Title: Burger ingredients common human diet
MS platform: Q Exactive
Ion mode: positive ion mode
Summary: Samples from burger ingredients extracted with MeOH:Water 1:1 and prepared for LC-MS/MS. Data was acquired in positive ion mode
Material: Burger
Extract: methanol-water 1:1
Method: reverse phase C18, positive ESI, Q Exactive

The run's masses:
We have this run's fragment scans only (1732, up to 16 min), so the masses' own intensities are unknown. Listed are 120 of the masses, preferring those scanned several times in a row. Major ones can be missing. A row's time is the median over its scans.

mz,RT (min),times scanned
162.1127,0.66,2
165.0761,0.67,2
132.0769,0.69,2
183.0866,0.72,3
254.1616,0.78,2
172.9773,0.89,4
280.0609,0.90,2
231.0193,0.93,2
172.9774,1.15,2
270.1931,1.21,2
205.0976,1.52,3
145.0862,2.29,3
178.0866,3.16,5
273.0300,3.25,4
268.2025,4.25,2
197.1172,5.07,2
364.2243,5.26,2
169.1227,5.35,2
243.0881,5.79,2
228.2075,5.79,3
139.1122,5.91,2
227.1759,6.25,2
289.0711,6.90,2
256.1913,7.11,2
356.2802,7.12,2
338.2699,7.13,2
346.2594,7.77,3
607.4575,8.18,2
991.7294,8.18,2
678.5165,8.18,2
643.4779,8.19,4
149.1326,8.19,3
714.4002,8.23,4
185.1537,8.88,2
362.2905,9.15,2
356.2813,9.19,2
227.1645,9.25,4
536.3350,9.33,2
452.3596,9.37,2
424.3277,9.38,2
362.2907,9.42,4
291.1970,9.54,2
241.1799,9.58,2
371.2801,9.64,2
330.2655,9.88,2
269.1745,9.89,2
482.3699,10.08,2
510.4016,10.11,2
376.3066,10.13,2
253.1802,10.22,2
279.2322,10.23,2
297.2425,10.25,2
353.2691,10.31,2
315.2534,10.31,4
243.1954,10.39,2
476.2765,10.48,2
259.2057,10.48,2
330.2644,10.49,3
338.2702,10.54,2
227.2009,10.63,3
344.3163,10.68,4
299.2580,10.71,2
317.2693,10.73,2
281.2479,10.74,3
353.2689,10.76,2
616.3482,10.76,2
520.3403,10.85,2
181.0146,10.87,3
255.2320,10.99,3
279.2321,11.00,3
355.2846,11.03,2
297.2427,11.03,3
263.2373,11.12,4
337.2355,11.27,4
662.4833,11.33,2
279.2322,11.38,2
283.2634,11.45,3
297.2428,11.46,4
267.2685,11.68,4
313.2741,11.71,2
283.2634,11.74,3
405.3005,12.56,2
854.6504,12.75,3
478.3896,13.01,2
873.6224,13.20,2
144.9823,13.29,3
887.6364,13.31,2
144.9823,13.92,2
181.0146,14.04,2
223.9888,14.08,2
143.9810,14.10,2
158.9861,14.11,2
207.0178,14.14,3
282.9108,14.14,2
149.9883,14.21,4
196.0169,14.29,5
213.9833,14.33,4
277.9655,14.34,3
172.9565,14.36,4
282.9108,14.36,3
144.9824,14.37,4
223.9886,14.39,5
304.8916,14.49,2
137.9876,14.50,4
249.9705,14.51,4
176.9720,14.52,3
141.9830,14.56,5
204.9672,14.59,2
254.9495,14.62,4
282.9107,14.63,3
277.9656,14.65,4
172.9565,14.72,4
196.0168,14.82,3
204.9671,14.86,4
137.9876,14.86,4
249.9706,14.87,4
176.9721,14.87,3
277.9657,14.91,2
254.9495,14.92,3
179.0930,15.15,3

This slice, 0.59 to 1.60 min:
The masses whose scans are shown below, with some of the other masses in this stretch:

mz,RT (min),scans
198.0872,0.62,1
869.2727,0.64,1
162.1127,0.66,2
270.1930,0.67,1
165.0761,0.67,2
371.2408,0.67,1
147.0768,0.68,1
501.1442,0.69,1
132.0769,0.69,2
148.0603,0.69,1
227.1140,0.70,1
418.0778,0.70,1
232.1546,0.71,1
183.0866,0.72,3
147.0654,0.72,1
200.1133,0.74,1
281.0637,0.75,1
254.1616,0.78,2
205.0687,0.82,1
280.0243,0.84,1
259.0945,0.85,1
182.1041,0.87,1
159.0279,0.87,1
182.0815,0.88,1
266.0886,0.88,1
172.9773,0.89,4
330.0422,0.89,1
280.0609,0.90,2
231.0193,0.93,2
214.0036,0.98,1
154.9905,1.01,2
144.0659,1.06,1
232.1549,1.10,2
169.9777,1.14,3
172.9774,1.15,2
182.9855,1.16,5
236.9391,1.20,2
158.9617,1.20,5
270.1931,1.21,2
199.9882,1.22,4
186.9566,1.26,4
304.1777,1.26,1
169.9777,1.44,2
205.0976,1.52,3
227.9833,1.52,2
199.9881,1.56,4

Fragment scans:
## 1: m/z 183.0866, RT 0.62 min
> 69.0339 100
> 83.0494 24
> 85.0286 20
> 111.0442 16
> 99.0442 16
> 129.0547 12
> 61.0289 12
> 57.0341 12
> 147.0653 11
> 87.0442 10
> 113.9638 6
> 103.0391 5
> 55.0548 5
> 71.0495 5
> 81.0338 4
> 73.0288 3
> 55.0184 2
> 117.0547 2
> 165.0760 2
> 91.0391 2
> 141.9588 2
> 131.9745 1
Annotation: C6H14O6, [M+H]+: Mannitol or an isomer (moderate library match). OC(CO)C(O)C(O)C(O)CO. Class: Organic oxygen compounds > Organooxygen compounds.
Peaks: 55.0184 C3H3O+; 55.0548 C4H7+; 57.0341 C3H5O+; 61.0289 C2H5O2+ (loss of C4H10O4); 69.0339 C4H5O+; 71.0495 C4H7O+; 73.0288 C3H5O2+; 81.0338 C5H5O+; 83.0494 C5H7O+; 85.0286 C4H5O2+; 87.0442 C4H7O2+; 91.0391 C3H7O3+ (loss of C3H8O3); 99.0442 C5H7O2+; 103.0391 C4H7O3+; 111.0442 C6H7O2+; 117.0547 C5H9O3+; 129.0547 C6H9O3+ (loss of 3 H2O); 147.0653 C6H11O4+ (loss of 2 H2O); 165.0760 C6H13O5+ (loss of H2O)

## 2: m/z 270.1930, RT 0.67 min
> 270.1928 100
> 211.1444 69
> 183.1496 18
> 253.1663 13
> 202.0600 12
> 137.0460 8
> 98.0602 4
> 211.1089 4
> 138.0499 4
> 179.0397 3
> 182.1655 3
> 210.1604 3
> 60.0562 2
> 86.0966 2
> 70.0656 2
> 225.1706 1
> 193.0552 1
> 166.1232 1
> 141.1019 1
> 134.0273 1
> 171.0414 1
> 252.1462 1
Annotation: Tentatively cyclo(L-Leu-Arg), CC(C)CC1NC(=O)C(CCCNC(=N)N)NC1=O or a related isomer (C12H23N5O2, [M+H]+). Likely class: Carboxylic acids and derivatives.
Possible structures for C12H23N5O2 [M+H]+ (probability): cyclo(L-Leu-Arg), CC(C)CC1NC(=O)C(CCCNC(=N)N)NC1=O: 0.36; CCC(C)C1NC(=O)C(CCCNC(=N)N)NC1=O (in silico): 0.08; none of these: 0.56
Peaks: 98.0602 C5H8NO+ (loss of C7H16N4O); 137.0460 C5H5N4O+; 183.1496 C10H19N2O+ (loss of C2H5N3O); 211.1444 C11H19N2O2+ (loss of CH5N3); 253.1663 C12H21N4O2+ (loss of NH3); 270.1928 C12H24N5O2+ precursor

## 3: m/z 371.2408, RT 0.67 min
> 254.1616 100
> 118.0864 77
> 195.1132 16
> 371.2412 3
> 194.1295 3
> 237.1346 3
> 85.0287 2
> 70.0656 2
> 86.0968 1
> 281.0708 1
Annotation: Fragments with one fitting formula: 118.0864 C5H12NO2+.

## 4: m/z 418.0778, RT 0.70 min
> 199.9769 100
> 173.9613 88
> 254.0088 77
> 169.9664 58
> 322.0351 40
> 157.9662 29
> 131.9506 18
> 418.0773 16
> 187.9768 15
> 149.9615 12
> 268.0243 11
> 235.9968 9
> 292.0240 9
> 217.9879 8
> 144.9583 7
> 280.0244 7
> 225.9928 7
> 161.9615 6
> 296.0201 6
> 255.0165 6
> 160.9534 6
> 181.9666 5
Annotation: Likely inorganic or metal-containing ion.

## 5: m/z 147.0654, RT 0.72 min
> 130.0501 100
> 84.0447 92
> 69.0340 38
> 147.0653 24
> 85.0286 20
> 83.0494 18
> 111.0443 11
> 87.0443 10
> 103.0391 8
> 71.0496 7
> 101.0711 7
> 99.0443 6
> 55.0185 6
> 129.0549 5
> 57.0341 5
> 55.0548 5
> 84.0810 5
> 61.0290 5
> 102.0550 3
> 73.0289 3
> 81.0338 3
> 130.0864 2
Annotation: Appears at about the same time as scan 1, and the two masses fit one molecule, C6H14O6, as [M+H]+ there and [M+H-2H2O]+ here. So this ion is probably C6H11O4+.

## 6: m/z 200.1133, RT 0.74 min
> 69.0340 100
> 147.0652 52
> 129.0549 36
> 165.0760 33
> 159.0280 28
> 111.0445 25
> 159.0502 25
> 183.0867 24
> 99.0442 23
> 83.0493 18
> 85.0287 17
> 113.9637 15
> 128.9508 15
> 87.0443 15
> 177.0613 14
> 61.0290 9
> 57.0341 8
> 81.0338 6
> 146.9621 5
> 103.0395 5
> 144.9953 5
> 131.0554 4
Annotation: Elutes with scan 1, and the two masses fit one molecule, C6H14O6, as [M+H]+ there and [M+NH4]+ here. Tentative: Mannitol (C6H14O6, [M+NH4]+), OCC(O)C(O)C(O)C(O)CO, or a close isomer. Belongs to Organic oxygen compounds / Organooxygen compounds.
Peaks: 57.0341 C3H5O+; 61.0290 C2H5O2+; 69.0340 C4H5O+; 81.0338 C5H5O+; 83.0493 C5H7O+; 85.0287 C4H5O2+; 87.0443 C4H7O2+; 99.0442 C5H7O2+; 103.0395 C4H7O3+; 111.0445 C6H7O2+; 129.0549 C6H9O3+; 147.0652 C6H11O4+ (loss of 2 H2O + NH3); 165.0760 C6H13O5+ (loss of H2O + NH3); 183.0867 C6H15O6+ (loss of NH3)

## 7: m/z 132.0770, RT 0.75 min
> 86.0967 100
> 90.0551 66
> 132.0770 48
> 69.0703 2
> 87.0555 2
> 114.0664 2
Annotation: The ion is C4H10N3O2+.

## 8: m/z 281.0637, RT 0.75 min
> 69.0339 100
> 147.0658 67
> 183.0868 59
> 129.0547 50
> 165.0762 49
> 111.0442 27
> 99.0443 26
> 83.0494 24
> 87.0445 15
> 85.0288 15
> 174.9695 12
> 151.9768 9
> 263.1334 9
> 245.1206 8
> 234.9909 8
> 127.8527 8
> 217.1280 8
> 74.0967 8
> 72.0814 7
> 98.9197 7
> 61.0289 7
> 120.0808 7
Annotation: Best ion formula, uncertain: C11H14NaO7+. This spectrum alone may not be enough to confirm it.
Peaks: 61.0289 C2H5O2+; 69.0339 C4H5O+; 83.0494 C5H7O+ (loss of C6H7NaO6); 85.0288 C4H5O2+ (loss of C7H9NaO5); 87.0445 C4H7O2+ (loss of C7H7NaO5); 99.0443 C5H7O2+ (loss of C6H7NaO5); 111.0442 C6H7O2+ (loss of C5H7NaO5); 129.0547 C6H9O3+ (loss of C5H5NaO4); 147.0658 C6H11O4+ (loss of C5H3NaO3)

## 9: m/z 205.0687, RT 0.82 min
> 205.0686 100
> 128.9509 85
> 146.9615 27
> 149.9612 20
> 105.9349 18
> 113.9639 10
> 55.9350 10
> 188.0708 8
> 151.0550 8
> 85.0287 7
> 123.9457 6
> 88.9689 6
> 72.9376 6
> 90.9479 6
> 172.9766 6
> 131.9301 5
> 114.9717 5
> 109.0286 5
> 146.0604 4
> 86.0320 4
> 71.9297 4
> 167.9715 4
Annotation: The ion is C6H14NaO6+. This ion alone may not settle the call. Some main peaks are unassigned, so the spectrum may be mixed.

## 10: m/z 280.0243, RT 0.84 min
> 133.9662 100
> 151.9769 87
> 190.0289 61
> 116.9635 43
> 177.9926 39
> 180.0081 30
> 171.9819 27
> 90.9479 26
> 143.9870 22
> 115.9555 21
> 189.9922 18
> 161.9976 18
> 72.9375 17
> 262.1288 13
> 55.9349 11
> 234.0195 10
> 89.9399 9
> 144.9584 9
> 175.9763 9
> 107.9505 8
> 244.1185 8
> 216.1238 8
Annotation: Likely inorganic or metal-containing ion.

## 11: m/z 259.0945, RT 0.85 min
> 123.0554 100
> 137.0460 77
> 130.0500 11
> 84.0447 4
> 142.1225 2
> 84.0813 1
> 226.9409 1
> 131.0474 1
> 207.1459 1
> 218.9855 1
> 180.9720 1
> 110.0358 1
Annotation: Fragments with one fitting formula: 137.0460 C5H5N4O+, 130.0500 C5H8NO3+, 123.0554 C6H7N2O+. Candidate ion formulas, none certain: C11H11N6O2+ 0.11.

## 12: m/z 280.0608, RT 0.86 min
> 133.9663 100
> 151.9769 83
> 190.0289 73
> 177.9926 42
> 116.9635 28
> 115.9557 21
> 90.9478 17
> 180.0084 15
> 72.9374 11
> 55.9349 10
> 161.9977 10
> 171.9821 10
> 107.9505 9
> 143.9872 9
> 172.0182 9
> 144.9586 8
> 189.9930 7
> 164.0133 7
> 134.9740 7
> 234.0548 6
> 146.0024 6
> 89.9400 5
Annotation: Likely inorganic or metal-containing ion.

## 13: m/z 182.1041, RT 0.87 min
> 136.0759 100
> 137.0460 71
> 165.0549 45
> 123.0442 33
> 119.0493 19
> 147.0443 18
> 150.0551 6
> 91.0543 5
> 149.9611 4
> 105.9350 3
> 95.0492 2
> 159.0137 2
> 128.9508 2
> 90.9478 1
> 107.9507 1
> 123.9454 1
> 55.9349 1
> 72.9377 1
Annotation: Neutral losses: C2H7N to 137.0460. Fragments with one fitting formula: 137.0460 C5H5N4O+, 136.0759 C8H10NO+, 123.0442 C7H7O2+. Commonly read as 136.0759 (tyrosine immonium), though other structures fit.

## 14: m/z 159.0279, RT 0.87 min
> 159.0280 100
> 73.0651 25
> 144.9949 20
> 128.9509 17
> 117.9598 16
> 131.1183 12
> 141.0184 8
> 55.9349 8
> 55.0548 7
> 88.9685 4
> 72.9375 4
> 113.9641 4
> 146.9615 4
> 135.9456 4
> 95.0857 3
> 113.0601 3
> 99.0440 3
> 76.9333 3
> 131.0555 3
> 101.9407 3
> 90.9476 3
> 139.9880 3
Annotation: Neutral losses: H2O to 141.0184. Fragments with one fitting formula: 99.0440 C5H7O2+, 55.0548 C4H7+.

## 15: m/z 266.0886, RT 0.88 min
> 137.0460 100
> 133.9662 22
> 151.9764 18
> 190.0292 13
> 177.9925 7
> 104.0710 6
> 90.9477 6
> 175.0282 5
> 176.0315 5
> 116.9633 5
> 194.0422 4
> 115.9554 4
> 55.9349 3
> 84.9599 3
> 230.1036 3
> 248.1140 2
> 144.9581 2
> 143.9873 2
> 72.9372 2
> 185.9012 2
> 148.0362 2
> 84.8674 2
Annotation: Best ion formula, uncertain: C9H17N2O5S+. The selected precursor is its M+1 isotope peak.

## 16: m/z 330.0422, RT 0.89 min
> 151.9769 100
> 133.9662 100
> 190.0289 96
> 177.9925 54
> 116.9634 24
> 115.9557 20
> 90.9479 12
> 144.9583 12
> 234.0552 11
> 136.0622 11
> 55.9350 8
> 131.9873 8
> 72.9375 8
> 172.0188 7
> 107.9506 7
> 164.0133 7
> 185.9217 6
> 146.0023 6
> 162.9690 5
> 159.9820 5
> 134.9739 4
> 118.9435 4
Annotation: Likely inorganic or metal-containing ion.

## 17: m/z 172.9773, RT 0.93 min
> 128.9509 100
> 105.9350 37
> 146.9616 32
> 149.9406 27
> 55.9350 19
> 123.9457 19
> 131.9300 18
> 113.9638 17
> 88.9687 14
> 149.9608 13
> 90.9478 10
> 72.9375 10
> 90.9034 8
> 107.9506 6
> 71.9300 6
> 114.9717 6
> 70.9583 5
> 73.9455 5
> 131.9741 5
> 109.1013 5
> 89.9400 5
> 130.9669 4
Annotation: Likely inorganic or metal-containing ion.

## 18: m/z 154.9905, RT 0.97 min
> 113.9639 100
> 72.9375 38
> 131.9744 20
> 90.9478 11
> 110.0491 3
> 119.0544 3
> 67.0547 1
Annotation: Likely inorganic or metal-containing ion.

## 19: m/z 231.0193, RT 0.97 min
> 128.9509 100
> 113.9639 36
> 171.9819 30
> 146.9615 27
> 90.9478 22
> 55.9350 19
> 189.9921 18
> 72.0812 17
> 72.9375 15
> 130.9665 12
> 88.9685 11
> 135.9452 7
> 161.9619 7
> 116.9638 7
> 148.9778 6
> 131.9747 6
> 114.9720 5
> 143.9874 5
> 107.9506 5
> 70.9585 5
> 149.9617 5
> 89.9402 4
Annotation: Likely inorganic or metal-containing ion.

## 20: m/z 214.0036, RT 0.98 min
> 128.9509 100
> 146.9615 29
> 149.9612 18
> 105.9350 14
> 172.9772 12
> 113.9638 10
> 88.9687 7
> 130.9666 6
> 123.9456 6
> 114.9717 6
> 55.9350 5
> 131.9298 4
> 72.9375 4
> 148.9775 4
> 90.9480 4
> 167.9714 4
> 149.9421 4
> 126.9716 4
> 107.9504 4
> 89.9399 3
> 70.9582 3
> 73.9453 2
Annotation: Likely inorganic or metal-containing ion.

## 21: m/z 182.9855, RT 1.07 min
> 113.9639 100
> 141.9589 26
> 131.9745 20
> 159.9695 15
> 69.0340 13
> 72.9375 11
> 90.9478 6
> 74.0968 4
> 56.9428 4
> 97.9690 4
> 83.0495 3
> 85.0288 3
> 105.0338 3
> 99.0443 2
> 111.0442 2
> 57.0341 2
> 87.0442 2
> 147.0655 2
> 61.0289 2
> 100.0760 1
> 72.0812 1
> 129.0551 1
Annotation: Likely inorganic or metal-containing ion.

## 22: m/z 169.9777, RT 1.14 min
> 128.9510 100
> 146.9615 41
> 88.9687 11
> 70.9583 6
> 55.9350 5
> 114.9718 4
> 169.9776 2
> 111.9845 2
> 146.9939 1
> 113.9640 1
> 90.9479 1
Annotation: Likely inorganic or metal-containing ion.

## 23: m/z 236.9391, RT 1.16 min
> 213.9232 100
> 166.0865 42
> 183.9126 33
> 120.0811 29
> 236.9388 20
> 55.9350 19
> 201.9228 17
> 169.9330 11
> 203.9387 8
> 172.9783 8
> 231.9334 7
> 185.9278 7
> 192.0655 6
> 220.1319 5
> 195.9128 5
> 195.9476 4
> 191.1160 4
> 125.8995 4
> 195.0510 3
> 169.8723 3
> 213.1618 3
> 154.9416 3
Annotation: Likely inorganic or metal-containing ion.

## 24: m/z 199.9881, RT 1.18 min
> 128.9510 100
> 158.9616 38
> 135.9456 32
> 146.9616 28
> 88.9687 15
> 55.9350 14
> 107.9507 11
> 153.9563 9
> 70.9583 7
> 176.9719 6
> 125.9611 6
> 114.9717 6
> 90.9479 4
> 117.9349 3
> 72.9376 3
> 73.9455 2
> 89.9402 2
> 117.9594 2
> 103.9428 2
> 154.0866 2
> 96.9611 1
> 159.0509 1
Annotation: Likely inorganic or metal-containing ion.

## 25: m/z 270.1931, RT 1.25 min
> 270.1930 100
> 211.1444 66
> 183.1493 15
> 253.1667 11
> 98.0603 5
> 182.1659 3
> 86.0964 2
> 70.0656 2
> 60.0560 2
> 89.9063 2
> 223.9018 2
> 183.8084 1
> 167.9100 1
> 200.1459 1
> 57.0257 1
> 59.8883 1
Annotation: Tentatively cyclo(L-Leu-Arg), CC(C)CC1NC(=O)C(CCCNC(=N)N)NC1=O or a related isomer (C12H23N5O2, [M+H]+). Likely class: Carboxylic acids and derivatives.
Possible structures for C12H23N5O2 [M+H]+ (probability): cyclo(L-Leu-Arg), CC(C)CC1NC(=O)C(CCCNC(=N)N)NC1=O: 0.36; CCC(C)C1NC(=O)C(CCCNC(=N)N)NC1=O (in silico): 0.08; none of these: 0.56
Peaks: 98.0603 C5H8NO+ (loss of C7H16N4O); 182.1659 C10H20N3+ (loss of C2H4N2O2); 183.1493 C10H19N2O+ (loss of C2H5N3O); 211.1444 C11H19N2O2+ (loss of CH5N3); 253.1667 C12H21N4O2+ (loss of NH3); 270.1930 C12H24N5O2+ precursor

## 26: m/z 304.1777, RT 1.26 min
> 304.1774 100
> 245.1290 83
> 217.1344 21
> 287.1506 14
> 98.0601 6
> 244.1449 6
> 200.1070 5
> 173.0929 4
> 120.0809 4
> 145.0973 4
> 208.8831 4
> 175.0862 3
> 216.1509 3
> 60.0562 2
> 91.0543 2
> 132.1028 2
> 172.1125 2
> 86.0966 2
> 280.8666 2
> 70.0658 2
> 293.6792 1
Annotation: Tentatively N=C(N)NCCCC1NC(=O)C(Cc2ccccc2)NC1=O or a related isomer (C15H21N5O2, [M+H]+). Likely class: Carboxylic acids and derivatives.
Peaks: 98.0601 C5H8NO+; 120.0809 C8H10N+ (loss of C7H12N4O2); 145.0973 C6H13N2O2+ (loss of C9H9N3); 200.1070 C13H14NO+ (loss of C2H8N4O); 217.1344 C13H17N2O+ (loss of C2H5N3O); 244.1449 C14H18N3O+ (loss of CH4N2O); 245.1290 C14H17N2O2+ (loss of CH5N3); 287.1506 C15H19N4O2+ (loss of NH3); 304.1774 C15H22N5O2+ precursor

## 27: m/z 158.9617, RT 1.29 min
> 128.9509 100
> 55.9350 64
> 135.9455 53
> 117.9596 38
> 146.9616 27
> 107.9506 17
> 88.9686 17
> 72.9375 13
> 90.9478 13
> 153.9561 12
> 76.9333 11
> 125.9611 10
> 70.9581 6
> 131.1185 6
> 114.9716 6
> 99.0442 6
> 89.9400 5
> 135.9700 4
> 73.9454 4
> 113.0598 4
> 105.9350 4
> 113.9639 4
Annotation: Likely salt cluster ion.

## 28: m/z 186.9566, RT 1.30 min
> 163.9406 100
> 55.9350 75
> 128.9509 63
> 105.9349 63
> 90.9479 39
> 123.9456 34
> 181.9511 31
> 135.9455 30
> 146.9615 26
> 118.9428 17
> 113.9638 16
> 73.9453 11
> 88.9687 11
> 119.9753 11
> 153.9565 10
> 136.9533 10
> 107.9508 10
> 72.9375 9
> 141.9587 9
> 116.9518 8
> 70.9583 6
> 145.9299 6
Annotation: Likely inorganic or metal-containing ion.

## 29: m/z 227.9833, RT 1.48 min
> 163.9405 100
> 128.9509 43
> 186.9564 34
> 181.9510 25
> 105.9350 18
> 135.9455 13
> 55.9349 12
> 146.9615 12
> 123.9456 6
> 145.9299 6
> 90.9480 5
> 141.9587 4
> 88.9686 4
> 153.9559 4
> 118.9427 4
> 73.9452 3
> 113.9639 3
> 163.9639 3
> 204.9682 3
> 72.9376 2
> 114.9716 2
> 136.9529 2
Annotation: Likely inorganic or metal-containing ion.

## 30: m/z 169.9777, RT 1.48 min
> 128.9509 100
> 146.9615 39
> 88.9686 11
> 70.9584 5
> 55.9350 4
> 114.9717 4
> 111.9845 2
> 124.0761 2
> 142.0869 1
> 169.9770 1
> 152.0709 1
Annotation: Likely inorganic or metal-containing ion.

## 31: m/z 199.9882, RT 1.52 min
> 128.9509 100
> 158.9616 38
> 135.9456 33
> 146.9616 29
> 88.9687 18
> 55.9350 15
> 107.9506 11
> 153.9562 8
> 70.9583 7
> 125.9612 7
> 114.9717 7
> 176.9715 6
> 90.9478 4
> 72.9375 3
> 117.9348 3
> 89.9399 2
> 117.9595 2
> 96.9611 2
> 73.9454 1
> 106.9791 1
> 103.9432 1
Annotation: Likely inorganic or metal-containing ion.

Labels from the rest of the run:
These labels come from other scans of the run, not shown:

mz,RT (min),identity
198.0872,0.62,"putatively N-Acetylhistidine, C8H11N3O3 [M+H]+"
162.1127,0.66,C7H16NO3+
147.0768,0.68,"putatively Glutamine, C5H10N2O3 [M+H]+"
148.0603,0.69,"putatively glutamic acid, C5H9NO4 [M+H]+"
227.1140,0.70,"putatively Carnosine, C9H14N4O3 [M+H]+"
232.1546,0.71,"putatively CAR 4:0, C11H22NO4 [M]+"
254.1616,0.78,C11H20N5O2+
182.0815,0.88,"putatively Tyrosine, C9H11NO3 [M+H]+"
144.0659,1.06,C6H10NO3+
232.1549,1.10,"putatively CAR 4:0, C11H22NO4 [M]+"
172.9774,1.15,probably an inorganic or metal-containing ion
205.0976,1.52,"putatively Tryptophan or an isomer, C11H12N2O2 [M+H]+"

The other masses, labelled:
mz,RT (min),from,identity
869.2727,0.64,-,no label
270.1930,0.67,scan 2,"tentatively cyclo(L-Leu-Arg) or an isomer, C12H23N5O2 [M+H]+"
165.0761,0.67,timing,probably [M+H-H2O]+ of the molecule that gives 183.0866 (tentatively Mannitol or an isomer)
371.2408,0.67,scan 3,no label
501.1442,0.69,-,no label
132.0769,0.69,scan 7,probably C4H10N3O2+
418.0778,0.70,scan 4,probably an inorganic or metal-containing ion
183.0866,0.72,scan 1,"tentatively Mannitol or an isomer, C6H14O6 [M+H]+"
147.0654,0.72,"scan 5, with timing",probably [M+H-2H2O]+ of the molecule that gives 183.0866 (tentatively Mannitol or an isomer)
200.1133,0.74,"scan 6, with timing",probably [M+NH4]+ of the molecule that gives 183.0866 (tentatively Mannitol or an isomer)
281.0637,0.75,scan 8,tentatively C11H14NaO7+
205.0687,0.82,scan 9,probably C6H14NaO6+ (the spectrum may be mixed)
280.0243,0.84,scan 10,probably an inorganic or metal-containing ion
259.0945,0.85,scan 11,no label
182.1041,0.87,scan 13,no label
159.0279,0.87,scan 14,no label
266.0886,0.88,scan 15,perhaps an isotope peak of C9H17N2O5S+
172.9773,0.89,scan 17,probably an inorganic or metal-containing ion
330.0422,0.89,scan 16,probably an inorganic or metal-containing ion
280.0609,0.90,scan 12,probably an inorganic or metal-containing ion
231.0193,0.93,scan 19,probably an inorganic or metal-containing ion
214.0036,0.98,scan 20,probably an inorganic or metal-containing ion
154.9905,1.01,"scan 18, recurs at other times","probably an inorganic or metal-containing ion (perhaps background, or a peak's tail)"
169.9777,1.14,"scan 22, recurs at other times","probably an inorganic or metal-containing ion (perhaps background, or a peak's tail)"
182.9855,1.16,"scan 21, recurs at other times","probably an inorganic or metal-containing ion (perhaps background, or a peak's tail)"
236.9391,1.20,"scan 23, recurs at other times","probably an inorganic or metal-containing ion (perhaps background, or a peak's tail)"
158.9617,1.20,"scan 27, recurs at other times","probably a salt cluster ion (perhaps background, or a peak's tail)"
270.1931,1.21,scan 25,"tentatively cyclo(L-Leu-Arg) or an isomer, C12H23N5O2 [M+H]+"
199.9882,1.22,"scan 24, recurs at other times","probably an inorganic or metal-containing ion (perhaps background, or a peak's tail)"
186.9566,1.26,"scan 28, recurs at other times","probably an inorganic or metal-containing ion (perhaps background, or a peak's tail)"
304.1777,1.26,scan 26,"tentatively N=C(N)NCCCC1NC(=O)C(Cc2ccccc2)NC1=O or an isomer, C15H21N5O2 [M+H]+"
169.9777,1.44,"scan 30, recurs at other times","probably an inorganic or metal-containing ion (perhaps background, or a peak's tail)"
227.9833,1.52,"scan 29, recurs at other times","probably an inorganic or metal-containing ion (perhaps background, or a peak's tail)"
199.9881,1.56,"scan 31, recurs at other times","probably an inorganic or metal-containing ion (perhaps background, or a peak's tail)"

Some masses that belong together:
- At 0.72 min, 4 masses probably come from one molecule, tentatively Mannitol or an isomer (C6H14O6): 183.0866 [M+H]+, 200.1133 [M+NH4]+, 165.0761 [M+H-H2O]+ and 147.0654 [M+H-2H2O]+.